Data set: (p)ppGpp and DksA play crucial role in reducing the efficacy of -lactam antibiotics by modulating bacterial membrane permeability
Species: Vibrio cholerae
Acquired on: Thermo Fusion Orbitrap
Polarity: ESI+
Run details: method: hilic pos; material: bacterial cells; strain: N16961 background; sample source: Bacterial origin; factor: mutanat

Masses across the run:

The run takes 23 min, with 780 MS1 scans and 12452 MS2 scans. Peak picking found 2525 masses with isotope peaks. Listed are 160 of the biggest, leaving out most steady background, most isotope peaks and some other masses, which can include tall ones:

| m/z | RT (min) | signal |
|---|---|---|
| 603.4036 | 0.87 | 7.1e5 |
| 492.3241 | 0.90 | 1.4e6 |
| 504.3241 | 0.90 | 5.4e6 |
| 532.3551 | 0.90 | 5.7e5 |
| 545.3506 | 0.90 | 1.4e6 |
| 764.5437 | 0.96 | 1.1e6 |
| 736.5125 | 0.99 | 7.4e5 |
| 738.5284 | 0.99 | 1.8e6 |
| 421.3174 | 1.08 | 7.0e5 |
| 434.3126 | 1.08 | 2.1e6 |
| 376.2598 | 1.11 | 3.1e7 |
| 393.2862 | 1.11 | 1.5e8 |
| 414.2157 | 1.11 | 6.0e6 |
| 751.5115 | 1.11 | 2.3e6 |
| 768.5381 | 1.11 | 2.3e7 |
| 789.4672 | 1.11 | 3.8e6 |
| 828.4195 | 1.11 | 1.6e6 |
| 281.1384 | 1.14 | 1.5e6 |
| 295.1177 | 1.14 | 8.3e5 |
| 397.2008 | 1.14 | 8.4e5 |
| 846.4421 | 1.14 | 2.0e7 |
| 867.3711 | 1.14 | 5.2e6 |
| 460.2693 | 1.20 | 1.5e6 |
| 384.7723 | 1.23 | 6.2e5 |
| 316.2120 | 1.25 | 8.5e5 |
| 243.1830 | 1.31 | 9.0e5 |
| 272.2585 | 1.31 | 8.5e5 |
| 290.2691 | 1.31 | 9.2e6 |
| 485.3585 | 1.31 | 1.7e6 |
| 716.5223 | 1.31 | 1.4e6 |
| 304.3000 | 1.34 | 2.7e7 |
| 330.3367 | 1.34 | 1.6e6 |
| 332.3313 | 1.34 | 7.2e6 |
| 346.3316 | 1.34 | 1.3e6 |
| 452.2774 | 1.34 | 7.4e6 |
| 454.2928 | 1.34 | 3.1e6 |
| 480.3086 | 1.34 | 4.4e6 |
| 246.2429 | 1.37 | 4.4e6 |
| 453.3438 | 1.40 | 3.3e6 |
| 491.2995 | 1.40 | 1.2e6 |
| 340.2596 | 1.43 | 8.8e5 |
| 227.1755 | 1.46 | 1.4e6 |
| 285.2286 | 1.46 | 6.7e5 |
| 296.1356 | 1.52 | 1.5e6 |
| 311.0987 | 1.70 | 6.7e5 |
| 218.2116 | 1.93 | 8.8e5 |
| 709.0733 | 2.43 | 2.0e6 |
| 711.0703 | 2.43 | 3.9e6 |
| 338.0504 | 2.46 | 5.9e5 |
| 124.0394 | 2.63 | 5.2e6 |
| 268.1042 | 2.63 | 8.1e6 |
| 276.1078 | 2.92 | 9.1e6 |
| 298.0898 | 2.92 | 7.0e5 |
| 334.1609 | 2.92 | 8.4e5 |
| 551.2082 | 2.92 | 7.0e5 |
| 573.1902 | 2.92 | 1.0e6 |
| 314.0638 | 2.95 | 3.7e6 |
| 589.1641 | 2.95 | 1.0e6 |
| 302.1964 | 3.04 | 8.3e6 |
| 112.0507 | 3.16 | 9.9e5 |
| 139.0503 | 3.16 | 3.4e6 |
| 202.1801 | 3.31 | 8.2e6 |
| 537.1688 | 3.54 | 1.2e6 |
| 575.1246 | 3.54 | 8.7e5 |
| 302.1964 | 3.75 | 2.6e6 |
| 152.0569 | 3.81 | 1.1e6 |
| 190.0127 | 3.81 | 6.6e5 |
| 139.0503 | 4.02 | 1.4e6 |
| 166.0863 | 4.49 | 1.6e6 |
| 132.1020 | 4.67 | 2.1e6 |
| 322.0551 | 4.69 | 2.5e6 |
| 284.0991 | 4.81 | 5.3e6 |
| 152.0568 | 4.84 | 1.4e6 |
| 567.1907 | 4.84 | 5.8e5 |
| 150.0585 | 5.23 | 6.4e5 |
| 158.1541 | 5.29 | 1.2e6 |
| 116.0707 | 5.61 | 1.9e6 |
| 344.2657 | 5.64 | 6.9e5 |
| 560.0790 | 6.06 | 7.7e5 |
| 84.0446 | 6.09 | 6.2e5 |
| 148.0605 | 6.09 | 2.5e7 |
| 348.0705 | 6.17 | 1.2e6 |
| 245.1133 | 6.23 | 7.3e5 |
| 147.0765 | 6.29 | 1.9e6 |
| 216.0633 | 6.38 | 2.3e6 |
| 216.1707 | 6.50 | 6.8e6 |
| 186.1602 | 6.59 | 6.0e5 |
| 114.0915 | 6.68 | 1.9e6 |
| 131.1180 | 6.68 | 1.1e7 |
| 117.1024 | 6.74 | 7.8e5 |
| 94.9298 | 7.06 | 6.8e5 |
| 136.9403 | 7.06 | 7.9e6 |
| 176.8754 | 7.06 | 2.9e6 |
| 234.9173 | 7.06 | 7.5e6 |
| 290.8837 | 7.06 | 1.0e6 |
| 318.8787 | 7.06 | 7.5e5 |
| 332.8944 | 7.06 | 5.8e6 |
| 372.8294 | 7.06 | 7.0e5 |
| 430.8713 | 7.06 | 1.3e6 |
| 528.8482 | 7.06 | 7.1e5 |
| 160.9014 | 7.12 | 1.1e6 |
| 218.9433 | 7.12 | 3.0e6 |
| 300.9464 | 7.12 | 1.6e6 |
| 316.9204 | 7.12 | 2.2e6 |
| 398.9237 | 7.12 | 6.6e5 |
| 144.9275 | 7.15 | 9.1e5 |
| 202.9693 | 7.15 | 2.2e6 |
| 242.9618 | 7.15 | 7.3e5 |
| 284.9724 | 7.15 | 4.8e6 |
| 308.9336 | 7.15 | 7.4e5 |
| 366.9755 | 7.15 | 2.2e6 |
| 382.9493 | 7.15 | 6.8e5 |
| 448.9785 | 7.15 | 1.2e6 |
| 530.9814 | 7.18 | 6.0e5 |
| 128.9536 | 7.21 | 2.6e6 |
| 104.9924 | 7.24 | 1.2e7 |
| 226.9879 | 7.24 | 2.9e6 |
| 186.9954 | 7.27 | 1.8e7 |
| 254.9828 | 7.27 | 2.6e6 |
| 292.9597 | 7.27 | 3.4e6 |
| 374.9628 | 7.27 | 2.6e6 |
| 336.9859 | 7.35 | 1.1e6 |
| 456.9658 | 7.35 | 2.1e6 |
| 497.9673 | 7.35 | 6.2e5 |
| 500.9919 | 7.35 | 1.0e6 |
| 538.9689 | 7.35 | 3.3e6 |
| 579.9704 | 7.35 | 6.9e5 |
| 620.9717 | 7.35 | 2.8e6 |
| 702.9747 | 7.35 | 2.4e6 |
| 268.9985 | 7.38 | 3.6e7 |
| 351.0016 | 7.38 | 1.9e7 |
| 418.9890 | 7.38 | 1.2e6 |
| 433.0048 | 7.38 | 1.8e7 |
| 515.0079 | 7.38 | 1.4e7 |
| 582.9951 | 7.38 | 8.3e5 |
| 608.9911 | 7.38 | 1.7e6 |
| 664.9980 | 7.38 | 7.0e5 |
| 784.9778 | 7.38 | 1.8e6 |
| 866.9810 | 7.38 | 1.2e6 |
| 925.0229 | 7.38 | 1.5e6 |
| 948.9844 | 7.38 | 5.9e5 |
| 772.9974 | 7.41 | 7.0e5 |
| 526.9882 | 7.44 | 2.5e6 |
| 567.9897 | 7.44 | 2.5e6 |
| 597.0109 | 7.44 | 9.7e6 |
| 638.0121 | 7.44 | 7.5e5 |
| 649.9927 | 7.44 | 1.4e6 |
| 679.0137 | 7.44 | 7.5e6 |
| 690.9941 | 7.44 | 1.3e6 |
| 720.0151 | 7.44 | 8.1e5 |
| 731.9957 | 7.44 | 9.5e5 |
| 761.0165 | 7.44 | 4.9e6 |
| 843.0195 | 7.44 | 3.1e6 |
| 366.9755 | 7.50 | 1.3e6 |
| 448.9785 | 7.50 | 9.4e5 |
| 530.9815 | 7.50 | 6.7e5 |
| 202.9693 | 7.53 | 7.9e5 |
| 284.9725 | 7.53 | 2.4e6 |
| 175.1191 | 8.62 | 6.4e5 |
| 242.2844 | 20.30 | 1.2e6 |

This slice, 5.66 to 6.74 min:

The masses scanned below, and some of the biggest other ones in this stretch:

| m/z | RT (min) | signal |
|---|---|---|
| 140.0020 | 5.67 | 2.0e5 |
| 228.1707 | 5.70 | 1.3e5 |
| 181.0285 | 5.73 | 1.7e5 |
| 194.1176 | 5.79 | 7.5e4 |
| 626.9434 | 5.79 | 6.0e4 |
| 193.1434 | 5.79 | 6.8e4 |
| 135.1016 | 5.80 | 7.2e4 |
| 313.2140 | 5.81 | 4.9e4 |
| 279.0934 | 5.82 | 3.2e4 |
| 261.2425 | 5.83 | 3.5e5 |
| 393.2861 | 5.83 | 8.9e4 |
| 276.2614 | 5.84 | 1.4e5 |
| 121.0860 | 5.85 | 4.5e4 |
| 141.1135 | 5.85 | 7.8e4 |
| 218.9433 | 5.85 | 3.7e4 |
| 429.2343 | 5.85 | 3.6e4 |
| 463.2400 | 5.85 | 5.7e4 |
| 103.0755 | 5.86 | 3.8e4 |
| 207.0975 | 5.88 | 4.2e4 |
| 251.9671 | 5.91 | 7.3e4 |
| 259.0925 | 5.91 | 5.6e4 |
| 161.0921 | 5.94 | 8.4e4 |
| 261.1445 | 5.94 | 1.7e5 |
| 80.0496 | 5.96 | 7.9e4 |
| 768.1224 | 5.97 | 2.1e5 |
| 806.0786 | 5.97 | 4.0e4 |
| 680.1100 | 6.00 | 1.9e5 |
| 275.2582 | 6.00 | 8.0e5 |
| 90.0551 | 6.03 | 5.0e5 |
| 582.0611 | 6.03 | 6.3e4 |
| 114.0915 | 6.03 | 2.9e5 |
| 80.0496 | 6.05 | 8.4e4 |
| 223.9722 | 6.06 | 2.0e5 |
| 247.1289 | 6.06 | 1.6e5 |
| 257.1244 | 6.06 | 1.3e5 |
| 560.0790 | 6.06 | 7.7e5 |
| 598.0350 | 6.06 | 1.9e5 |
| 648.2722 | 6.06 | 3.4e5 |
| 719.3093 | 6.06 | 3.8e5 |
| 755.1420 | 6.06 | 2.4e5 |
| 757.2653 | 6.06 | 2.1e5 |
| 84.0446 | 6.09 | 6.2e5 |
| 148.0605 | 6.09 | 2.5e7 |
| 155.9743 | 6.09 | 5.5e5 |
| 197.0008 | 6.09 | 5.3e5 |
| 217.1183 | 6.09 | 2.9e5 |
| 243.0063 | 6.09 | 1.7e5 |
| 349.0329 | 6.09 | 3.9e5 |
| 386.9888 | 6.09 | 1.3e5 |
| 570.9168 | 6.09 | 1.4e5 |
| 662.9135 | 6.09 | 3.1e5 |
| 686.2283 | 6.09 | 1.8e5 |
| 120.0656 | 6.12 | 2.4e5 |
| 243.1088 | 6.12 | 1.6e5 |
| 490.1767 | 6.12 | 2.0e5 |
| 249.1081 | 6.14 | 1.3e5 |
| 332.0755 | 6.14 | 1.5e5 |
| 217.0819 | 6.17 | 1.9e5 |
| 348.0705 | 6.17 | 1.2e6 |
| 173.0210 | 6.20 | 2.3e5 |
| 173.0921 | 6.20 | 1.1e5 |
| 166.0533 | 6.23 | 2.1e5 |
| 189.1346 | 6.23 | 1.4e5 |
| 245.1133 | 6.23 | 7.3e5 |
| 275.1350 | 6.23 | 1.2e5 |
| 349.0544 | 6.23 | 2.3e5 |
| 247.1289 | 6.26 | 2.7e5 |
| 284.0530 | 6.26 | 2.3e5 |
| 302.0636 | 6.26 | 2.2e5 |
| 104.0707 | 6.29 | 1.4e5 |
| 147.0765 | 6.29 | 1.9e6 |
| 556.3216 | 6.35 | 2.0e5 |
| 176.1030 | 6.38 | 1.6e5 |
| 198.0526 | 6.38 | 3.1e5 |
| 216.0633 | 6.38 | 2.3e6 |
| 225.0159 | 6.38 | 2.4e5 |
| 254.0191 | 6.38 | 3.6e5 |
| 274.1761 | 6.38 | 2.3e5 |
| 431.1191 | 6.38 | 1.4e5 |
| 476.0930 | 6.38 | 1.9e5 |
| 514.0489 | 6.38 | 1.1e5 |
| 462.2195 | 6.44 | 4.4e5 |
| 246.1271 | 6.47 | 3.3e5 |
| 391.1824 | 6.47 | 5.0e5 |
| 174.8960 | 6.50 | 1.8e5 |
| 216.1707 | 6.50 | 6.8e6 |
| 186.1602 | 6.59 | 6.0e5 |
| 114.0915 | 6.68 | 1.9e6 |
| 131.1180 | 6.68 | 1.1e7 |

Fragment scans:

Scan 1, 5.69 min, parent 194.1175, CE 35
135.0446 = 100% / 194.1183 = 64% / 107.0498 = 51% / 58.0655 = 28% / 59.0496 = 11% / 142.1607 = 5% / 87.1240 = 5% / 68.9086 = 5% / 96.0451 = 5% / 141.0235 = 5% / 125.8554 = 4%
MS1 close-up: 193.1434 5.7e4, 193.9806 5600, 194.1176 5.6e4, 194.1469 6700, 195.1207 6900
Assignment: C11H16NO2+; most likely C11H16NO2 as [M]+. No structure assigned.
Peak formulas, by exact mass: 194.1183 C11H16NO2+ (precursor) | 135.0446 C8H7O2+ | 107.0498 C7H7O+ | 96.0451 C5H6NO+ | 59.0496 C3H7O+ | 58.0655 C3H8N+
Structure candidates for C11H16NO2 [M]+, most likely first: (4-carboxyphenyl)methyl-trimethylazanium, C[N+](C)(C)Cc1ccc(C(=O)O)cc1: 0.55 | (3-carboxyphenyl)methyl-trimethylazanium, C[N+](C)(C)Cc1cccc(C(=O)O)c1: 0.06 | none of these: 0.39

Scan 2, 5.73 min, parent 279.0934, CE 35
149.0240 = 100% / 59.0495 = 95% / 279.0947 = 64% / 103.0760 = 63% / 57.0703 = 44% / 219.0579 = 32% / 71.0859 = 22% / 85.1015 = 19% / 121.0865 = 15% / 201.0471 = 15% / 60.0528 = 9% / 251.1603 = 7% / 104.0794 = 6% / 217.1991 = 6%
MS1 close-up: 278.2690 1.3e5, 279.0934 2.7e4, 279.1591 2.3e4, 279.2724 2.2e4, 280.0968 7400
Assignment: Tentative composition C18H16OP+. The spectrum may be mixed.

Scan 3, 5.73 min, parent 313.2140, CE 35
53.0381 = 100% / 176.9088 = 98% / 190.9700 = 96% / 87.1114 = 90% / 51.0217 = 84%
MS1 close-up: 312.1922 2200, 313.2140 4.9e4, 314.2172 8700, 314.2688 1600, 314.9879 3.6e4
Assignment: Composition C16H34KO3+; not identified further. Another ion of the same compound would help confirm this. Much of the strong signal is not assigned to this ion.

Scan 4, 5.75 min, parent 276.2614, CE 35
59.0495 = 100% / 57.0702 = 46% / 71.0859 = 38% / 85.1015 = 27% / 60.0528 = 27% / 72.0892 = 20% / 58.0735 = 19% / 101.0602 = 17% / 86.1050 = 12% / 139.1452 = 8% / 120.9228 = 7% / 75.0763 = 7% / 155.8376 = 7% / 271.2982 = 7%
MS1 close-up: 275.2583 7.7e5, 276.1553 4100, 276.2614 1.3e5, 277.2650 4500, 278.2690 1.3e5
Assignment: C16H35O3+; most likely C16H34O3 as [M+H]+. No structure assigned. What was isolated is the M+1 isotope of that ion.

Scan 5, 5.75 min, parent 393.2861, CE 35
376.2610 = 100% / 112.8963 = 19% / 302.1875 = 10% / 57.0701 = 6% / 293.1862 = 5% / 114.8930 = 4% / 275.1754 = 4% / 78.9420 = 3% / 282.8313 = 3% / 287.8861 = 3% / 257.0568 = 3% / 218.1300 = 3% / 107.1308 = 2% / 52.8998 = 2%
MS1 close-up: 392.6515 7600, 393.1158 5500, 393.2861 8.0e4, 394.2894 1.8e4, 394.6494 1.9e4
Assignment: Tentatively CC(C)(C)C(=O)Nc1cc(NC(=O)C(C)(C)C)cc(NC(=O)C(C)(C)C)c1 (C21H33N3O3, [M+NH4]+). Class: Benzene and substituted derivatives. A better scan would help confirm this.
Peak formulas, by exact mass: 376.2610 C21H34N3O3+ | 293.1862 C16H25N2O3+ | 57.0701 C4H9+
Structure candidates for C21H33N3O3 [M+NH4]+, most likely first: CC(C)(C)C(=O)Nc1cc(NC(=O)C(C)(C)C)cc(NC(=O)C(C)(C)C)c1: 0.61 | N-[3,5-bis(2-methylbutanoylamino)phenyl]-2-methylbutanamide, CCC(C)C(=O)Nc1cc(NC(=O)C(C)CC)cc(NC(=O)C(C)CC)c1: 0.04 | none of these: 0.35

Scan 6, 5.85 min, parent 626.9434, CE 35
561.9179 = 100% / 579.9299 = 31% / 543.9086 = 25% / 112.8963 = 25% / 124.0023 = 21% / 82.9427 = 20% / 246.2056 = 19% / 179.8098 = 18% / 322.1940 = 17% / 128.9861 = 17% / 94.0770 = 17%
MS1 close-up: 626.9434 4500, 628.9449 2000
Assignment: Reads as inorganic or metal-containing ion.

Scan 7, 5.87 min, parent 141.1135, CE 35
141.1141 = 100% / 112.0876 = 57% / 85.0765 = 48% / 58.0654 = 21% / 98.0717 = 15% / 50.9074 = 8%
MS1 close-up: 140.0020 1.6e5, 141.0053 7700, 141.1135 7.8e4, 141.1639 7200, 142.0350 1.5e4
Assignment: Likely Methenamine, C1N2CN3CN1CN(C2)C3 (C6H12N4, [M+H]+). Class: Diazinanes.
Peak formulas, by exact mass: 141.1141 C6H13N4+ (precursor) | 112.0876 C5H10N3+ | 98.0717 C4H8N3+ | 85.0765 C4H9N2+ | 58.0654 C3H8N+
Structure candidates for C6H12N4 [M+H]+, most likely first: Methenamine, C1N2CN3CN1CN(C2)C3: 0.89 | none of these: 0.11

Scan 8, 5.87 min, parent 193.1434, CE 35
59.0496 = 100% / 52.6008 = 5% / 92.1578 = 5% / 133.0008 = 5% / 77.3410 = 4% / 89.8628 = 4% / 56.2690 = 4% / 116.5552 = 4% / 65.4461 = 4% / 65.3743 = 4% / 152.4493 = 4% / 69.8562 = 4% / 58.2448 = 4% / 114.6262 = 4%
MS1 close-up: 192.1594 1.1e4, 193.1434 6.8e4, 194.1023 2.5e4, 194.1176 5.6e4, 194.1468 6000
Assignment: Composition C9H21O4+; not identified further.
Peak formulas, by exact mass: 59.0496 C3H7O+

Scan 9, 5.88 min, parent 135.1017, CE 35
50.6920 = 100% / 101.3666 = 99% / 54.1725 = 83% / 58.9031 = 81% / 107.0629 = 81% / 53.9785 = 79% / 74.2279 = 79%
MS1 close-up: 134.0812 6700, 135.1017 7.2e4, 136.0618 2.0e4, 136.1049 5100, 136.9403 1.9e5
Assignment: Tentative composition C6H15O3+. Much of the strong signal is not assigned to this ion.

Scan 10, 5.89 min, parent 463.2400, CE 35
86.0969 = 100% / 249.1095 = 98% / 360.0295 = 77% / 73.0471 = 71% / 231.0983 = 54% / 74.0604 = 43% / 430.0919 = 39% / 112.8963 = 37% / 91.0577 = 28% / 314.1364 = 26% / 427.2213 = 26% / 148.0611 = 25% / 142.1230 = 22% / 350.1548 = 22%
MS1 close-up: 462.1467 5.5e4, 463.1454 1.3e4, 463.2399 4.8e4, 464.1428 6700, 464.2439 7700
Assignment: Tentative composition C19H35N4O9+.
Peak formulas, by exact mass: 427.2213 C19H31N4O7+ | 314.1364 C13H20N3O6+ | 249.1095 C9H17N2O6+ | 231.0983 C9H15N2O5+ | 148.0611 C5H10NO4+ | 142.1230 C8H16NO+ | 86.0969 C5H12N+ | 74.0604 C3H8NO+

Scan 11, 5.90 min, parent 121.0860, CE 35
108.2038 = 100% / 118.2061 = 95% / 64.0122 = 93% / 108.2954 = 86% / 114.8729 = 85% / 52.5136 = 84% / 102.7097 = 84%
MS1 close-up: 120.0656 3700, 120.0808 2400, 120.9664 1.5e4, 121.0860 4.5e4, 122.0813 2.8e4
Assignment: Tentative composition C5H13O3+. A better scan would help confirm this. Much of the strong signal is not assigned to this ion.

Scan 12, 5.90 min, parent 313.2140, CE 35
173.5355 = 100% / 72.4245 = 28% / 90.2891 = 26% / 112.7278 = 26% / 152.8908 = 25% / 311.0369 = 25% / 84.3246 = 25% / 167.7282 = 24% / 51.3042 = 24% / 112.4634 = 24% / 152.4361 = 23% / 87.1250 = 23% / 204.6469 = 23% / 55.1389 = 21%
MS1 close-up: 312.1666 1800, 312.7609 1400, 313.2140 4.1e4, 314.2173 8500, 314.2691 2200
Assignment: Composition C16H34KO3+; not identified further. Another ion of the same compound would help confirm this. Much of the strong signal is not assigned to this ion.

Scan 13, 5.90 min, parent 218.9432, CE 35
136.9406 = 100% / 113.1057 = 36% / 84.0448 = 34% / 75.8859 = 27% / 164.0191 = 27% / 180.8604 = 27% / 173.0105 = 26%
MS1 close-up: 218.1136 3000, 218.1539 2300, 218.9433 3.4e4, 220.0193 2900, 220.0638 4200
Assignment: Reads as inorganic or metal-containing ion. A better scan would help confirm this.

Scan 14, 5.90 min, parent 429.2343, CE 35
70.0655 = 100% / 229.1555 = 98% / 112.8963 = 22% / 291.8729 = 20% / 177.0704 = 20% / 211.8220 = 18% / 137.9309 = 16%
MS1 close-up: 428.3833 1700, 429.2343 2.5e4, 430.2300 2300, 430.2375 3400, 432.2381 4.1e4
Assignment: Ranked ion formulas (unconfirmed): C19H33N4O7+ 0.17.

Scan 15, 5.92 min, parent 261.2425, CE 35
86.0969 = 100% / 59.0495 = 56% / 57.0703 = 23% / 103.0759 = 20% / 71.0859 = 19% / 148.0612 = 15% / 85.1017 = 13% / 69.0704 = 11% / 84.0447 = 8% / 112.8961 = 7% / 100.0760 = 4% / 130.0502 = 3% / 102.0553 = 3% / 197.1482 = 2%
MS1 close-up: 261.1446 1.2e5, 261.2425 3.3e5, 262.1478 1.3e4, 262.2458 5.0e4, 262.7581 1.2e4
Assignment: Unknown.

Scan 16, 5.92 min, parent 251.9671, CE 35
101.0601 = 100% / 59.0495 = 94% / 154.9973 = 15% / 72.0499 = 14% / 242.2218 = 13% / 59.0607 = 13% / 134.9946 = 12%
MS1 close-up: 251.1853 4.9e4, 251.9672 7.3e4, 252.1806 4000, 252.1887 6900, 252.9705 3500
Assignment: Unknown.

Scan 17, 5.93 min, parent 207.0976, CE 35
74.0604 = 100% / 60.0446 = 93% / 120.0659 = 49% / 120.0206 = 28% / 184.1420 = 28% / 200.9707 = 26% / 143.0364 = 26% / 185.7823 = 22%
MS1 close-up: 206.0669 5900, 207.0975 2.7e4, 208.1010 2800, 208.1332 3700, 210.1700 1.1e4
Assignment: C7H15N2O5+; most likely C7H14N2O5 as [M+H]+. No structure assigned. Class: Carboxylic acids and derivatives.
Peak formulas, by exact mass: 120.0659 C4H10NO3+ | 120.0206 C7H4O2+• | 74.0604 C3H8NO+ | 60.0446 C2H6NO+
Structure candidates for C7H14N2O5 [M+H]+, most likely first: Serinylthreonine, CC(O)C(NC(=O)C(N)CO)C(=O)O: 0.48 | 2-amino-3-[(2S)-2-amino-3-hydroxypropanoyl]oxybutanoic acid, CC(OC(=O)C(N)CO)C(N)C(=O)O: 0.03 | none of these: 0.49

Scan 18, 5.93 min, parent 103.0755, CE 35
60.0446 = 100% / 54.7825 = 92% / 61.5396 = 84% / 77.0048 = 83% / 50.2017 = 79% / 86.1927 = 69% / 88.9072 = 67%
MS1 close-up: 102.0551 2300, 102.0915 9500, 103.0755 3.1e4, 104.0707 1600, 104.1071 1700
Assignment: C5H11O2+; most likely C5H10O2 as [M+H]+. No structure assigned. Much of the strong signal is not assigned to this ion.

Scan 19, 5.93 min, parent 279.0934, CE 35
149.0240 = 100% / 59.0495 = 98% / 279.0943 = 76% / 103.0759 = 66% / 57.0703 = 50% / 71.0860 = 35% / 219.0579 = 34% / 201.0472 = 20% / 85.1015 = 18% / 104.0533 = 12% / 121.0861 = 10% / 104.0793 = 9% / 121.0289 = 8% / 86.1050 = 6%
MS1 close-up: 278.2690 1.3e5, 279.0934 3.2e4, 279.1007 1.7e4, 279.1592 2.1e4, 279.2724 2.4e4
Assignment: Tentative composition C18H16OP+. The spectrum may be mixed.

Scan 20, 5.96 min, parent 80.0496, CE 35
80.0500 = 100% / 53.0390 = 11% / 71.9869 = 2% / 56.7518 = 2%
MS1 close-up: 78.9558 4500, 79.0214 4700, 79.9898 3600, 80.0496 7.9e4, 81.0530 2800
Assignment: Composition C5H6N+; not identified further. A better scan would help confirm this.
Peak formulas, by exact mass: 80.0500 C5H6N+ (precursor) | 53.0390 C4H5+

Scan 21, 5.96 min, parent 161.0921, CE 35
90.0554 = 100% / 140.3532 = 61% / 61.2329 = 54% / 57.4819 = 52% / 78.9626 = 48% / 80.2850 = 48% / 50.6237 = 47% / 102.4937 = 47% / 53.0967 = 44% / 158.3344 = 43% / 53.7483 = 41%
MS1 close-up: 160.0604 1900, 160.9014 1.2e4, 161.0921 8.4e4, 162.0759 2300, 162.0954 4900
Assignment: Composition C6H13N2O3+; not identified further. A better scan would help confirm this. Much of the strong signal is not assigned to this ion.

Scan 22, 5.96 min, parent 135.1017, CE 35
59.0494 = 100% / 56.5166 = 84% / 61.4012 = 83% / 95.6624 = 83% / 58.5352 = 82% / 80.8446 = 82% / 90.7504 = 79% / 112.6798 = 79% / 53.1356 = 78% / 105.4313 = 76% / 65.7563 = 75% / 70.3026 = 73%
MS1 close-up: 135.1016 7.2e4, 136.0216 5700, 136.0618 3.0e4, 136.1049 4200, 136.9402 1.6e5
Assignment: Composition C6H15O3+; not identified further. A better scan would help confirm this. Much of the strong signal is not assigned to this ion.

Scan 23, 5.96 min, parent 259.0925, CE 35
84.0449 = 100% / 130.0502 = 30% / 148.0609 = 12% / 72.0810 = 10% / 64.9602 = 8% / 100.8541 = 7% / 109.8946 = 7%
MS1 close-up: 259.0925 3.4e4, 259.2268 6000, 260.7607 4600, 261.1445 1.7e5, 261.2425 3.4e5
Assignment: Composition C10H15N2O6+; not identified further. Class: Carboxylic acids and derivatives.
Peak formulas, by exact mass: 148.0609 C5H10NO4+ | 130.0502 C5H8NO3+ | 84.0449 C4H6NO+ | 72.0810 C4H10N+
Structure candidates, most likely first: .gamma.-Glutamyl-L-glutamic Acid, NC(CCC(=O)NC(CCC(=O)O)C(=O)O)C(=O)O as [M+H-H2O]+: 0.16 | PyroGlu-Glu, O=C(O)CCC(NC(=O)C1CCC(=O)N1)C(=O)O as [M+H]+: 0.10 | none of these: 0.74

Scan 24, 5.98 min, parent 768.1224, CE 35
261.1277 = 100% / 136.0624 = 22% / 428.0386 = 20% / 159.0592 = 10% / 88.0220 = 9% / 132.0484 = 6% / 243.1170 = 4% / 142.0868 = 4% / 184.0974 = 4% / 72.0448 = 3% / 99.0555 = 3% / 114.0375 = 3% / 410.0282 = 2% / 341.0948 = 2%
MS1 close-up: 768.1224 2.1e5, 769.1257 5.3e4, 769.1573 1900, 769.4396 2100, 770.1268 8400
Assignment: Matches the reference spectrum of Coenzyme a. Formula C21H36N7O16P3S, ion [M+H]+, structure CC(C)(COP(=O)(O)OP(=O)(O)OCC1OC(n2cnc3c(N)ncnc32)C(O)C1OP(=O)(O)O)C(O)C(=O)NCCC(=O)NCCS. No standard was run, so an isomer is possible. Compound class: Nucleosides, nucleotides, and analogues > Purine nucleotides.
Peak formulas, by exact mass: 159.0592 C6H11N2OS+ | 136.0624 C5H6N5+ protonated adenine | 132.0484 C5H10NOS+ | 114.0375 C5H8NS+ | 99.0555 C4H7N2O+ | 88.0220 C3H6NS+ | 72.0448 C3H6NO+

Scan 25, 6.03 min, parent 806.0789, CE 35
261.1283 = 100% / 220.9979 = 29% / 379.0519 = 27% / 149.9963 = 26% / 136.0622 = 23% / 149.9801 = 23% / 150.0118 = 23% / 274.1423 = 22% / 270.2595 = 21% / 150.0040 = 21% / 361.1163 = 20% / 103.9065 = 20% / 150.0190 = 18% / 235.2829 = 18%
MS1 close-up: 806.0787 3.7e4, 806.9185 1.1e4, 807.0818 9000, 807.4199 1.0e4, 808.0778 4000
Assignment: Comes out with scan 24, and together they fit one molecule, C21H36N7O16P3S, as [M+H]+ there and [M+K]+ here. Coenzyme a, CC(C)(COP(=O)(O)OP(=O)(O)OCC1OC(n2cnc3c(N)ncnc32)C(O)C1OP(=O)(O)O)C(O)C(=O)NCCC(=O)NCCS; C21H36N7O16P3S, [M+K]+. No standard was run. Class: Purine nucleotides.
Peak formulas, by exact mass: 150.0040 C3H4NO6+ | 149.9801 CH5KNO5+ | 136.0622 C5H6N5+ protonated adenine
Structure candidates for C21H36N7O16P3S [M+K]+, most likely first: Coenzyme a, CC(C)(COP(=O)(O)OP(=O)(O)OCC1OC(n2cnc3c(N)ncnc32)C(O)C1OP(=O)(O)O)C(O)C(=O)NCCC(=O)NCCS: 0.96 | none of these: 0.04

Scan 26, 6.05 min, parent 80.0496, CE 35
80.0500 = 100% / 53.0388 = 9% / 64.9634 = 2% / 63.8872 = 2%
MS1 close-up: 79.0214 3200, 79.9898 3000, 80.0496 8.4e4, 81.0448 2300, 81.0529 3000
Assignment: Composition C5H6N+; not identified further.
Peak formulas, by exact mass: 80.0500 C5H6N+ (precursor) | 53.0388 C4H5+

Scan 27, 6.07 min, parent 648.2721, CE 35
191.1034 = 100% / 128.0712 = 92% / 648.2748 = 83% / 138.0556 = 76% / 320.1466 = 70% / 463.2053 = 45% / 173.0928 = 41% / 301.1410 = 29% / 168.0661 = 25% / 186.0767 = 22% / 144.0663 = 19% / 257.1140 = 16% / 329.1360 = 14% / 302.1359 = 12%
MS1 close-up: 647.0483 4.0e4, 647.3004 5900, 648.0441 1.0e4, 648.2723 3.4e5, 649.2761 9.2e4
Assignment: C26H42N5O14+; most likely C26H41N5O14 as [M+H]+. No structure assigned.
Peak formulas, by exact mass: 648.2748 C26H42N5O14+ (precursor) | 329.1360 C14H21N2O7+ | 320.1466 C12H22N3O7+ | 302.1359 C12H20N3O6+ | 301.1410 C13H21N2O6+ | 257.1140 C11H17N2O5+ | 191.1034 C7H15N2O4+ | 186.0767 C8H12NO4+ | 173.0928 C7H13N2O3+ | 168.0661 C8H10NO3+ | 144.0663 C6H10NO3+ | 138.0556 C7H8NO2+ | 128.0712 C6H10NO2+
Structure candidates, most likely first: CC(=O)NC1C2OCC(O2)C(O)C1OC(C)C(=O)NC(C)C(=O)NC(CCC(=O)NC(CCCC(N)C(=O)O)C(=O)O)C(=O)O as [M+H]+: 0.21 | CC(=O)NC1C(O)OC(CO)C(O)C1OC(C)C(=O)NC(C)C(=O)NC(CCC(=O)NC(CCCC(N)C(=O)O)C(=O)O)C(=O)O as [M+H-H2O]+: 0.13 | none of these: 0.66

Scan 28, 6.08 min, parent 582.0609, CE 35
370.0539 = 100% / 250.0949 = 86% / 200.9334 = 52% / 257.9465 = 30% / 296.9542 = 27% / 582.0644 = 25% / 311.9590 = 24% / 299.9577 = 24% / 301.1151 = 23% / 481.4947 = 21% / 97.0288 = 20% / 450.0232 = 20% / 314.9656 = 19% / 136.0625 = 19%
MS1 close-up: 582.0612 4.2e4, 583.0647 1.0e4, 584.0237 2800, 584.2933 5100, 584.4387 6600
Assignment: Likely Adenosine 5'-diphosphoribose, Nc1ncnc2c1ncn2C1OC(COP(=O)(O)OP(=O)(O)OCC2OC(O)C(O)C2O)C(O)C1O or a close isomer (C15H23N5O14P2, [M+Na]+). Class: Purine nucleotides.
Peak formulas, by exact mass: 582.0644 C15H23N5NaO14P2+ (precursor) | 136.0625 C5H6N5+ | 97.0288 C5H5O2+
Structure candidates for C15H23N5O14P2 [M+Na]+, most likely first: Adenosine 5'-diphosphoribose, Nc1ncnc2c1ncn2C1OC(COP(=O)(O)OP(=O)(O)OCC2OC(O)C(O)C2O)C(O)C1O: 0.29 | ribofuranosyl-ADP, Nc1ncnc2c1ncn2C1OC(COP(=O)(O)OP(=O)(O)OC2OC(CO)C(O)C2O)C(O)C1O: 0.24 | Nc1ncnc2c1ncn2C1OC(COP(=O)(OC2OC(CO)C(O)C2O)OP(=O)(O)O)C(O)C1O: 0.06 | Nc1ncnc2c1ncn2C1OC(COP(=O)(O)OP(=O)(O)OCC(=O)C(O)C(O)CO)C(O)C1O: 0.06 | none of these: 0.35

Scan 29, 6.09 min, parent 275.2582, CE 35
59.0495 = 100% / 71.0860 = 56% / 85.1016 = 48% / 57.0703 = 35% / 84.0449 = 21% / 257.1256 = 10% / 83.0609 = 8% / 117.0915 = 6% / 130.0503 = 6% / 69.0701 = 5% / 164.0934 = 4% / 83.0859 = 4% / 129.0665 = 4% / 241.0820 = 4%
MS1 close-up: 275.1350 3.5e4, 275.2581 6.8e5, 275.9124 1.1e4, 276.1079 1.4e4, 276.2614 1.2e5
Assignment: C16H35O3+; most likely C16H34O3 as [M+H]+. No structure assigned.
Peak formulas, by exact mass: 117.0915 C6H13O2+ | 85.1016 C6H13+ | 71.0860 C5H11+ | 69.0701 C5H9+ | 59.0495 C3H7O+ | 57.0703 C4H9+
Structure candidates for C16H34O3 [M+H]+, most likely first: 1-(1-decoxypropan-2-yloxy)propan-2-ol, CCCCCCCCCCOCC(C)OCC(C)O: 0.11 | CC(C)CCCC(C)CCOCC(C)OCC(C)O (in silico): 0.08 | none of these: 0.81

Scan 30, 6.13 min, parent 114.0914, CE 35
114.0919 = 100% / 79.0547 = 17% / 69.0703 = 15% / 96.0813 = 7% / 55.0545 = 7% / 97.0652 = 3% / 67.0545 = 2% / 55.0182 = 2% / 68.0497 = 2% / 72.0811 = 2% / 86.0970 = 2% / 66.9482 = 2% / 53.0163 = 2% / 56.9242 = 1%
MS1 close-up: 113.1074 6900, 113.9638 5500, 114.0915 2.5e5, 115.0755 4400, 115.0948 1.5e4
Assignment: Composition C6H12NO+; not identified further.
Peak formulas, by exact mass: 114.0919 C6H12NO+ (precursor) | 97.0652 C6H9O+ | 96.0813 C6H10N+ | 86.0970 C5H12N+ | 79.0547 C6H7+ | 72.0811 C4H10N+ | 69.0703 C5H9+ | 68.0497 C4H6N+ | 67.0545 C5H7+ | 55.0545 C4H7+ | 55.0182 C3H3O+

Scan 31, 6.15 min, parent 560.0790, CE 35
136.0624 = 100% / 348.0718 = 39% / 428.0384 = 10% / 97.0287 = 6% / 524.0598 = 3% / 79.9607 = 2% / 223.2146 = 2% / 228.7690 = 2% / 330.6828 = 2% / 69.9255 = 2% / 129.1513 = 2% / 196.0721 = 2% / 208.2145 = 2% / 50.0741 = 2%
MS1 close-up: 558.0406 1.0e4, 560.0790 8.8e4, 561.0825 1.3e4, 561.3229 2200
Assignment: Appears at about the same time as scan 28, and together they fit one molecule, C15H23N5O14P2, as [M+Na]+ there and [M+H]+ here. Adenosine 5'-diphosphoribose, Nc1ncnc2c1ncn2C1OC(COP(=O)(O)OP(=O)(O)OCC(O)C(O)C(O)C=O)C(O)C1O or a close isomer (C15H23N5O14P2, [M+H]+). Class: Purine nucleotides.
Peak formulas, by exact mass: 428.0384 C10H16N5O10P2+ | 136.0624 C5H6N5+ | 97.0287 C5H5O2+
Structure candidates for C15H23N5O14P2 [M+H]+, most likely first: Adenosine 5'-diphosphoribose, Nc1ncnc2c1ncn2C1OC(COP(=O)(O)OP(=O)(O)OCC2OC(O)C(O)C2O)C(O)C1O: 0.13 | none of these: 0.87

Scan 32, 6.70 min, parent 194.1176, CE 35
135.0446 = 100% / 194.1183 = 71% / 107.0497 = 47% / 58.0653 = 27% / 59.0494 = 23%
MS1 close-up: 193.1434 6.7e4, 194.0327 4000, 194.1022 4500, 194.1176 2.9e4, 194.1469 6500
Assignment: Composition C11H16NO2+; not identified further.
Peak formulas, by exact mass: 194.1183 C11H16NO2+ (precursor) | 135.0446 C8H7O2+ | 107.0497 C7H7O+ | 59.0494 C3H7O+ | 58.0653 C3H8N+
Structure candidates for C11H16NO2 [M]+, most likely first: (4-carboxyphenyl)methyl-trimethylazanium, C[N+](C)(C)Cc1ccc(C(=O)O)cc1: 0.33 | none of these: 0.67

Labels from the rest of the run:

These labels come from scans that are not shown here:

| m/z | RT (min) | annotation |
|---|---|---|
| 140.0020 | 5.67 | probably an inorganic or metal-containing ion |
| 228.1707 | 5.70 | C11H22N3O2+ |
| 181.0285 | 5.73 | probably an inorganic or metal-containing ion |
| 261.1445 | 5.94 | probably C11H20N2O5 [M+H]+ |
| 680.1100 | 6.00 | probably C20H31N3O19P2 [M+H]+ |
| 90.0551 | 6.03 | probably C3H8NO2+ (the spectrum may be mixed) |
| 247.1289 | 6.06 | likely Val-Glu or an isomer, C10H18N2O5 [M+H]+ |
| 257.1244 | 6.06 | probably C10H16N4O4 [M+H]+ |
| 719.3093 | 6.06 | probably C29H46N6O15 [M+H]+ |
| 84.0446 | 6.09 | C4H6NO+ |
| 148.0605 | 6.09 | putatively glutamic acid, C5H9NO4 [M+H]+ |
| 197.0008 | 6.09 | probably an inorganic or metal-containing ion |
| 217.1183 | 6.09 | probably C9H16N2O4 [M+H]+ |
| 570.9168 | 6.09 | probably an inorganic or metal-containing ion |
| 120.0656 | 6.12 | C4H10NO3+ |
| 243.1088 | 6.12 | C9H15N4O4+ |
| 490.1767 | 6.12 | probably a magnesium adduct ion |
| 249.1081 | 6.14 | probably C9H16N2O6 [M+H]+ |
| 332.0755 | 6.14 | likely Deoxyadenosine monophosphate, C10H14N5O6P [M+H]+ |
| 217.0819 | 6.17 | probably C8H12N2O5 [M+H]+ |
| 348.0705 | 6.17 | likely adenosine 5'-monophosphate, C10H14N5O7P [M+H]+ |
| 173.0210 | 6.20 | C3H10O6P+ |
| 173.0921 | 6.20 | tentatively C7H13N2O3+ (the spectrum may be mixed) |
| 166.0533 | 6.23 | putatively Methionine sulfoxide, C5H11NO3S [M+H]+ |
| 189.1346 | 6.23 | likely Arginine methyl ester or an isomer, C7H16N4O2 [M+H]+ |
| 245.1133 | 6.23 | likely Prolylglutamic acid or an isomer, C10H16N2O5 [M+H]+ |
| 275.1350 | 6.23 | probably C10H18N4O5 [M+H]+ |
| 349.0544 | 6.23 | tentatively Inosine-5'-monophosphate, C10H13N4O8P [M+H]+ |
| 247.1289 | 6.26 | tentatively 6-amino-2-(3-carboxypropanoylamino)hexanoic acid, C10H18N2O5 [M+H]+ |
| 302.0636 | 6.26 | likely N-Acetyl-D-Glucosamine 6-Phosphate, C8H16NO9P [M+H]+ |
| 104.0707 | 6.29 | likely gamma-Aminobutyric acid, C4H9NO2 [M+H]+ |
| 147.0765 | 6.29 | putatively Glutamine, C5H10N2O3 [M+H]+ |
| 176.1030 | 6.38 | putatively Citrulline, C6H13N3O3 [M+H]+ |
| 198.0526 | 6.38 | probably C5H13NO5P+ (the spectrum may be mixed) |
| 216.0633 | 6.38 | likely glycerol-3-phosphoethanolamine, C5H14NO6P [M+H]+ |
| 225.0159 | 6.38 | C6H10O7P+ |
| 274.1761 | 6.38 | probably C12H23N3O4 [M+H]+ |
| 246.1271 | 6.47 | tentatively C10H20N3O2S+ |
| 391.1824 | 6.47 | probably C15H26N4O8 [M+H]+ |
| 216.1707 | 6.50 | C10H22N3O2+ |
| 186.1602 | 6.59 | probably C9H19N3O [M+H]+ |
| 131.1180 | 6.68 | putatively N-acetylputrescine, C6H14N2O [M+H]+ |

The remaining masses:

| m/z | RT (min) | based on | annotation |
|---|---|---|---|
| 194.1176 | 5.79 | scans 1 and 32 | probably C11H16NO2 [M]+ |
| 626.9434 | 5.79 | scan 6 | probably an inorganic or metal-containing ion |
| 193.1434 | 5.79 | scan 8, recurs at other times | C9H21O4+ (perhaps background, or a peak's tail) |
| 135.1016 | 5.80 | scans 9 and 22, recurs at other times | tentatively C6H15O3+ (the spectrum may be mixed) (perhaps background, or a peak's tail) |
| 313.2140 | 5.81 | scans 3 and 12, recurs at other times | probably C16H34KO3+ (the spectrum may be mixed) (perhaps background, or a peak's tail) |
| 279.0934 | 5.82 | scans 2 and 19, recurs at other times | tentatively C18H16OP+ (the spectrum may be mixed) (perhaps background, or a peak's tail) |
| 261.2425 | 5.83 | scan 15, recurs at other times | unassigned (perhaps background, or a peak's tail) |
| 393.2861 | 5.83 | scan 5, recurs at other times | tentatively CC(C)(C)C(=O)Nc1cc(NC(=O)C(C)(C)C)cc(NC(=O)C(C)(C)C)c1, C21H33N3O3 [M+NH4]+, usually a lab contaminant (perhaps background, or a peak's tail) |
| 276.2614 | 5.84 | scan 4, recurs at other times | perhaps an isotope peak of C16H35O3+ (perhaps background, or a peak's tail) |
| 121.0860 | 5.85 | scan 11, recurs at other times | tentatively C5H13O3+ (the spectrum may be mixed) (perhaps background, or a peak's tail) |
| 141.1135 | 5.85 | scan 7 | likely Methenamine, C6H12N4 [M+H]+, usually a lab contaminant |
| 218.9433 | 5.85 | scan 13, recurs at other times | probably an inorganic or metal-containing ion (perhaps background, or a peak's tail) |
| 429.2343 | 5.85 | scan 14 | unassigned |
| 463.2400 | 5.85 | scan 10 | tentatively C19H35N4O9+ |
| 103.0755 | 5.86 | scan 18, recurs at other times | probably C5H10O2 [M+H]+ (the spectrum may be mixed) (perhaps background, or a peak's tail) |
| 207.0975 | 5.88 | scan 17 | probably C7H14N2O5 [M+H]+ |
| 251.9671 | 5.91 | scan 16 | unassigned |
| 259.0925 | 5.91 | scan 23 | C10H15N2O6+ |
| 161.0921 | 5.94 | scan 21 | probably C6H13N2O3+ (the spectrum may be mixed) |
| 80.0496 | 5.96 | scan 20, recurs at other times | probably C5H6N+ (perhaps background, or a peak's tail) |
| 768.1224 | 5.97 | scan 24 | putatively Coenzyme a, C21H36N7O16P3S [M+H]+ |
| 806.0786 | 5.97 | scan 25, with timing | probably [M+K]+ of the molecule that gives 768.1224 (putatively Coenzyme a) |
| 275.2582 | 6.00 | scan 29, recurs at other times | probably C16H34O3 [M+H]+ (perhaps background, or a peak's tail) |
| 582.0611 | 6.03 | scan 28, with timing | probably [M+Na]+ of the molecule that gives 560.0790 (Adenosine 5'-diphosphoribose or an isomer) |
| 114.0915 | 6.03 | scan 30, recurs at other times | C6H12NO+ (perhaps background, or a peak's tail) |
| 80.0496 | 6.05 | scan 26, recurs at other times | C5H6N+ (perhaps background, or a peak's tail) |
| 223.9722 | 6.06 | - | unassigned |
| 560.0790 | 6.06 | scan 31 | Adenosine 5'-diphosphoribose or an isomer, C15H23N5O14P2 [M+H]+ |
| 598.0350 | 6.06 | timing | probably [M+K]+ of the molecule that gives 560.0790 (Adenosine 5'-diphosphoribose or an isomer) |
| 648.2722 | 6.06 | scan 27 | probably C26H41N5O14 [M+H]+ |
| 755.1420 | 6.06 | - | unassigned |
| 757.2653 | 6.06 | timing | probably [M+K]+ of the molecule that gives 719.3093 (C29H46N6O15) |
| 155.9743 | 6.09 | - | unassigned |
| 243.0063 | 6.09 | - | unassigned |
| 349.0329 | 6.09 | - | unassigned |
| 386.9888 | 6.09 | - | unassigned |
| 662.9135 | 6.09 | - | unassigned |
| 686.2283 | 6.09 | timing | probably [M+K]+ of the molecule that gives 648.2722 (C26H41N5O14) |
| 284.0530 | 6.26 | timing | probably [M+H-H2O]+ of the molecule that gives 302.0636 (likely N-Acetyl-D-Glucosamine 6-Phosphate) |
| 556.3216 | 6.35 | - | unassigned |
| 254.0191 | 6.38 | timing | probably [M+K]+ of the molecule that gives 216.0633 (likely glycerol-3-phosphoethanolamine) |
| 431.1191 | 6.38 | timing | probably [2M+H]+ of the molecule that gives 216.0633 (likely glycerol-3-phosphoethanolamine) |
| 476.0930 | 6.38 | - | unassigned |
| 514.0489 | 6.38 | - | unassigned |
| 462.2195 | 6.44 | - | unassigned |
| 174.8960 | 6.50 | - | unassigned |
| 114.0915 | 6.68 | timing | probably [M+H-NH3]+ of the molecule that gives 131.1180 (putatively N-acetylputrescine) |

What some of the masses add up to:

- At 5.97 min, 2 masses probably come from one molecule, putatively Coenzyme a (C21H36N7O16P3S): 768.1224 [M+H]+ and 806.0786 [M+K]+.
- At 6.06 min, 3 masses probably come from one molecule, Adenosine 5'-diphosphoribose or an isomer (C15H23N5O14P2): 560.0790 [M+H]+, 582.0611 [M+Na]+ and 598.0350 [M+K]+.
- At 6.06 min, 2 masses probably come from one molecule, C26H41N5O14: 648.2722 [M+H]+ and 686.2283 [M+K]+.
- At 6.06 min, 2 masses probably come from one molecule, C29H46N6O15: 719.3093 [M+H]+ and 757.2653 [M+K]+.
- At 6.26 min, 2 masses probably come from one molecule, likely N-Acetyl-D-Glucosamine 6-Phosphate (C8H16NO9P): 302.0636 [M+H]+ and 284.0530 [M+H-H2O]+.
- At 6.38 min, 3 masses probably come from one molecule, likely glycerol-3-phosphoethanolamine (C5H14NO6P): 216.0633 [M+H]+, 254.0191 [M+K]+ and 431.1191 [2M+H]+.
- At 6.68 min, 2 masses probably come from one molecule, putatively N-acetylputrescine (C6H14N2O): 131.1180 [M+H]+ and 114.0915 [M+H-NH3]+.